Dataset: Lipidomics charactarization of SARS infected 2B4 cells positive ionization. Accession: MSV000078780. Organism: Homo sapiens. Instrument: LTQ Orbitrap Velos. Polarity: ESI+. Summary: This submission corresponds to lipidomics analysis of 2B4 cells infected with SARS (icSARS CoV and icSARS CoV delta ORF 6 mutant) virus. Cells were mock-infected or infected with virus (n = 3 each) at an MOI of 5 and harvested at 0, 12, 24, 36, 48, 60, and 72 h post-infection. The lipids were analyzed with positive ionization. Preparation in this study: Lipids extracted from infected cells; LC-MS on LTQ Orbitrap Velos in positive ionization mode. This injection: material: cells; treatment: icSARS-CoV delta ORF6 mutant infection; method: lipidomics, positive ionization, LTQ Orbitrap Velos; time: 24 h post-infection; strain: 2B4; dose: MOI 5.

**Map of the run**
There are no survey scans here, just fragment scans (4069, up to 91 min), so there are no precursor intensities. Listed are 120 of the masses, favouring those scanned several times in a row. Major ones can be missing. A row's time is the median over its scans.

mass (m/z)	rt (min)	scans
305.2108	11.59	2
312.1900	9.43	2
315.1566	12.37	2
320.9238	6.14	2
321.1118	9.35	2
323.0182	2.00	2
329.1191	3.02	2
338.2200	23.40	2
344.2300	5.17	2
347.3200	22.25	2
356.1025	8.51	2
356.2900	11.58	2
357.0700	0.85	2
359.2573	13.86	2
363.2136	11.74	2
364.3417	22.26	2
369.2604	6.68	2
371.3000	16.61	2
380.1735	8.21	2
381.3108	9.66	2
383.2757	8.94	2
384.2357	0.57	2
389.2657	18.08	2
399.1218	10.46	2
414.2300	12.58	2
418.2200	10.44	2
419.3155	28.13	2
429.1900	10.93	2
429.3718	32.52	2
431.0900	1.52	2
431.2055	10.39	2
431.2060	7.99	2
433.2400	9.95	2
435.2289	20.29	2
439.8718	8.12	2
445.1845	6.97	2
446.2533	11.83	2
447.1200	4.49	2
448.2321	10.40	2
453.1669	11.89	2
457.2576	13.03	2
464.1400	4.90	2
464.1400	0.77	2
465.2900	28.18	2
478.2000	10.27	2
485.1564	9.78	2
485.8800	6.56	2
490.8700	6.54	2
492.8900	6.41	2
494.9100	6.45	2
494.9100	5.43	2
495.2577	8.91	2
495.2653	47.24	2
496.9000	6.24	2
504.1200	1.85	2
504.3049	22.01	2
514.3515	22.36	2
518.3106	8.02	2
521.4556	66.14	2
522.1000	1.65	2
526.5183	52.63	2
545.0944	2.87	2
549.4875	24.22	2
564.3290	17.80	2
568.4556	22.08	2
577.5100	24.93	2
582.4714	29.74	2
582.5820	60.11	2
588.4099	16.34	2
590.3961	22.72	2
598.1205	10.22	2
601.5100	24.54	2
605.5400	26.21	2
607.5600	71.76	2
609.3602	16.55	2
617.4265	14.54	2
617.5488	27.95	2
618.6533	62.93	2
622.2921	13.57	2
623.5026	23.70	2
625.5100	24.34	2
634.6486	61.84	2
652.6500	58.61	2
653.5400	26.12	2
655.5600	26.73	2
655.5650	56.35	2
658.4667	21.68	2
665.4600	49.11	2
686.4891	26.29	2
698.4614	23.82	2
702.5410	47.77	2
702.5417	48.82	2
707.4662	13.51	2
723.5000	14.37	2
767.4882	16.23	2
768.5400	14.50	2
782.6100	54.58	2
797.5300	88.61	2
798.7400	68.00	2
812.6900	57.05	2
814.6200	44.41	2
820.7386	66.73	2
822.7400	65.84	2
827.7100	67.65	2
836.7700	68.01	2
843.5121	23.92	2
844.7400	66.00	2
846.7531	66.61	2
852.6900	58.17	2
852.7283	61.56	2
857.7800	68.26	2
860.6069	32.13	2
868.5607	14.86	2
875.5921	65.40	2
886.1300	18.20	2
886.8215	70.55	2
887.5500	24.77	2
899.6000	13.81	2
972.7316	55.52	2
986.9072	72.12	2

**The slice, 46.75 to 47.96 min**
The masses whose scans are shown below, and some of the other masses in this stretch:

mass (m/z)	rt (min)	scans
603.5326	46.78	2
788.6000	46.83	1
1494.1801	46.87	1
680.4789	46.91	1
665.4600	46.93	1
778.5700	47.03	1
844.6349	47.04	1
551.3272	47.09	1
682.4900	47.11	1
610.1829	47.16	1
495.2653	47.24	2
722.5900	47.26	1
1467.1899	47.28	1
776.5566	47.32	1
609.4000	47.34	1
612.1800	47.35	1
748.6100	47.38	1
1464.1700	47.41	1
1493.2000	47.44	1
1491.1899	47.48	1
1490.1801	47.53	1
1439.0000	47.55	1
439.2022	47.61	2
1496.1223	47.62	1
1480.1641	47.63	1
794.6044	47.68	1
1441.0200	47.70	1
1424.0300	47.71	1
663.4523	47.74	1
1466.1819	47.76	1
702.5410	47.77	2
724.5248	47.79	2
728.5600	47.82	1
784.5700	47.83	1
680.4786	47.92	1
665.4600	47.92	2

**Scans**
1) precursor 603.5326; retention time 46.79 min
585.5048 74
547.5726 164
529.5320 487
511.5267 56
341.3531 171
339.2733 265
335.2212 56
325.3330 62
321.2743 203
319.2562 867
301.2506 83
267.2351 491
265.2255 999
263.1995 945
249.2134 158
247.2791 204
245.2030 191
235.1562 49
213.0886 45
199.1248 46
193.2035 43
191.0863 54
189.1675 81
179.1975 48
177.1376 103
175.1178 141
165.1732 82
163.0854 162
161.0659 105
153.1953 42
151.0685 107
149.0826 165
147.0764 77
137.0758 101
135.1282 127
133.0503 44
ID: The ion is C39H71O4+. This scan alone may not settle the call. Much of the strong signal is not assigned to this ion.

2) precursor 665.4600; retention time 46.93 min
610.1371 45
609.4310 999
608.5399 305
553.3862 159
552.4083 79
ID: Best ion formula, uncertain: C42H64O4P+. What was isolated is the M+2 isotope of that ion.

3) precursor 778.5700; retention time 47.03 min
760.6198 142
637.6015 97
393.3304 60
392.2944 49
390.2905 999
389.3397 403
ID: Best ion formula, uncertain: C45H81NO7P+. This scan alone may not settle the call. Estimated probability 0.78.
Fragment ions: 389.3397: C26H45O2+

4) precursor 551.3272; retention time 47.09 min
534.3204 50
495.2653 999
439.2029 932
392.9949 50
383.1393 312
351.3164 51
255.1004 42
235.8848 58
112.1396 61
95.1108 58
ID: [M+H]+ of C34H47O4P; a weak lead is bis(2,4-ditert-butylphenyl) phenyl phosphate, CC(C)(C)c1ccc(OP(=O)(Oc2ccccc2)Oc2ccc(C(C)(C)C)cc2C(C)(C)C)c(C(C)(C)C)c1 or something close to it. Estimated probability 0.52.
Fragment ions: 383.1393: C22H24O4P+; 439.2029: C26H32O4P+; 495.2653: C30H40O4P+ (C4H8 lost)
Structure candidates for C34H47O4P [M+H]+, most likely first: 0.33 bis(2,4-ditert-butylphenyl) phenyl phosphate, CC(C)(C)c1ccc(OP(=O)(Oc2ccccc2)Oc2ccc(C(C)(C)C)cc2C(C)(C)C)c(C(C)(C)C)c1; 0.67 none of these

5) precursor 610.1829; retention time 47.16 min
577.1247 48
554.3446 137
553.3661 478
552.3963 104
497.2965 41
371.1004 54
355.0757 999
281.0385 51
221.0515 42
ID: Likely siloxane background ion. This scan alone may not settle the call. Estimated probability 0.93.

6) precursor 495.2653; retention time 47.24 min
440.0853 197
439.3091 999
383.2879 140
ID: The ion is C30H40O4P+. This scan alone may not settle the call. Much of the strong signal is not assigned to this ion.

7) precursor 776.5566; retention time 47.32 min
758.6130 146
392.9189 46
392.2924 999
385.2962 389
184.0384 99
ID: Best ion formula, uncertain: C45H79NO7P+. Estimated probability 0.81. Class: Glycerophospholipids.
Fragment ions: 184.0384: C11H6NO2+; 385.2962: C25H39NO2+•; 392.2924: C20H43NO4P+

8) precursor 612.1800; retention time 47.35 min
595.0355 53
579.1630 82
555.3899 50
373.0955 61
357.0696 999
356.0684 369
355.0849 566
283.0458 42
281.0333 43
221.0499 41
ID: Likely siloxane background ion. This scan alone may not settle the call. Estimated probability 0.86.

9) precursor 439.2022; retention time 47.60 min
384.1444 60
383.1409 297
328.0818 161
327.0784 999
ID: Likely formula C26H31O4P ([M+H]+, ion C26H32O4P+). Estimated probability 0.78.
Fragment ions: 327.0784: C18H16O4P+; 383.1409: C22H24O4P+ (C4H8 lost)

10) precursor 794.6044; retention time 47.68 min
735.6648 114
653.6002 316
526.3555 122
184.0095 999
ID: Best ion formula, uncertain: C46H85NO7P+. This scan alone may not settle the call. Much of the strong signal is not assigned to this ion.

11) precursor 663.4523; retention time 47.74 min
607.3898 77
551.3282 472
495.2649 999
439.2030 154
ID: [M+H]+ of C42H63O4P; probably Tris(2,4-di-tert-butylphenyl)phosphate, CC(C)(C)c1ccc(OP(=O)(Oc2ccc(C(C)(C)C)cc2C(C)(C)C)Oc2ccc(C(C)(C)C)cc2C(C)(C)C)c(C(C)(C)C)c1 or a near isomer. Estimated probability 0.75.
Fragment ions: 439.2030: C26H32O4P+; 495.2649: C30H40O4P+; 551.3282: C34H48O4P+; 607.3898: C38H56O4P+ (C4H8 lost)
Structure candidates for C42H63O4P [M+H]+, most likely first: 0.40 Tris(2,4-di-tert-butylphenyl)phosphate, CC(C)(C)c1ccc(OP(=O)(Oc2ccc(C(C)(C)C)cc2C(C)(C)C)Oc2ccc(C(C)(C)C)cc2C(C)(C)C)c(C(C)(C)C)c1; 0.04 tris(3,5-ditert-butylphenyl) phosphate, CC(C)(C)c1cc(OP(=O)(Oc2cc(C(C)(C)C)cc(C(C)(C)C)c2)Oc2cc(C(C)(C)C)cc(C(C)(C)C)c2)cc(C(C)(C)C)c1; 0.56 none of these

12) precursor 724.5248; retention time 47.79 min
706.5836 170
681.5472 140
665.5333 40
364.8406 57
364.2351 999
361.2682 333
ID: Best ion formula, uncertain: C41H75NO7P+. This scan alone may not settle the call.

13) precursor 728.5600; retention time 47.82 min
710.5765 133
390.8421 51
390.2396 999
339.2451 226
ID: A weak lead: PE 36:1, C41H80NO8P, [M+H-H2O]+. This scan alone may not settle the call. Estimated probability 0.66.
Fragment ions: 390.2396: C19H37NO5P+

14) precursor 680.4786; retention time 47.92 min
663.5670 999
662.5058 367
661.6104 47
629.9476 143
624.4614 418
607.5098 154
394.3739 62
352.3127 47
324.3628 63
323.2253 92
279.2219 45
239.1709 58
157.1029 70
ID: Best ion formula, uncertain: C42H67NO4P+. This ion alone may not settle the call. Much of the strong signal is not assigned to this ion.

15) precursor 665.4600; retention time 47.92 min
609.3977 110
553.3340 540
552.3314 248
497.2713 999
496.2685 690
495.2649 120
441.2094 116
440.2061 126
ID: Best ion formula, uncertain: C42H64O4P+. What was isolated is the M+2 isotope of that ion.

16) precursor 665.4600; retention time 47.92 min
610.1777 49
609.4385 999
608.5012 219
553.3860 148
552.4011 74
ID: Best ion formula, uncertain: C42H64O4P+. What was isolated is the M+2 isotope of that ion.

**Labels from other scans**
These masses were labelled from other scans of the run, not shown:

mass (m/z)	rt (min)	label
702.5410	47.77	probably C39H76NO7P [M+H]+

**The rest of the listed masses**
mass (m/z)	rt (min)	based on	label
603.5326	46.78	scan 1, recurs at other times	probably C39H71O4+ (the spectrum may be mixed) (perhaps background, or a peak's tail)
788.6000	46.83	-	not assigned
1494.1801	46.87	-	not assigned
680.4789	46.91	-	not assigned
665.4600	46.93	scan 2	perhaps an isotope peak of C42H64O4P+
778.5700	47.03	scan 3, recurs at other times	tentatively C45H81NO7P+ (perhaps background, or a peak's tail)
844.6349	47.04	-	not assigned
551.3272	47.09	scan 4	tentatively bis(2,4-ditert-butylphenyl) phenyl phosphate or an isomer, C34H47O4P [M+H]+, usually a lab contaminant
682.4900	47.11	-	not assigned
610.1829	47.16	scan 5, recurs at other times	probably a siloxane background ion (perhaps background, or a peak's tail)
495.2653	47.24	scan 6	probably C30H40O4P+ (the spectrum may be mixed)
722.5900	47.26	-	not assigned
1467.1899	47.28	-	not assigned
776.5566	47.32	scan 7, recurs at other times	tentatively C45H79NO7P+ (perhaps background, or a peak's tail)
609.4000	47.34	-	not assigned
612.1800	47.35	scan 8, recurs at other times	probably a siloxane background ion (perhaps background, or a peak's tail)
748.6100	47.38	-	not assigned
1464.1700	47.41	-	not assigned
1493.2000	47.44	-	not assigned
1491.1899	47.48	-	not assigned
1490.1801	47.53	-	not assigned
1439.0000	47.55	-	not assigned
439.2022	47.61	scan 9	probably C26H31O4P [M+H]+
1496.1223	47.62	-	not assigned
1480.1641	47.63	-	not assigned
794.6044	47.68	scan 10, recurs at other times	tentatively C46H85NO7P+ (the spectrum may be mixed) (perhaps background, or a peak's tail)
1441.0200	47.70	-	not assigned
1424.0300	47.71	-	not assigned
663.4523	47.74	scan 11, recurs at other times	likely Tris(2,4-di-tert-butylphenyl)phosphate or an isomer, C42H63O4P [M+H]+, usually a lab contaminant (perhaps background, or a peak's tail)
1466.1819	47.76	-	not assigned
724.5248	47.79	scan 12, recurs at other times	tentatively C41H75NO7P+ (perhaps background, or a peak's tail)
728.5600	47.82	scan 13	tentatively PE 36:1, C41H80NO8P [M+H-H2O]+
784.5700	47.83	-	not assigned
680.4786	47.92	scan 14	tentatively C42H67NO4P+ (the spectrum may be mixed)
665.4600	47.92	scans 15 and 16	perhaps an isotope peak of C42H64O4P+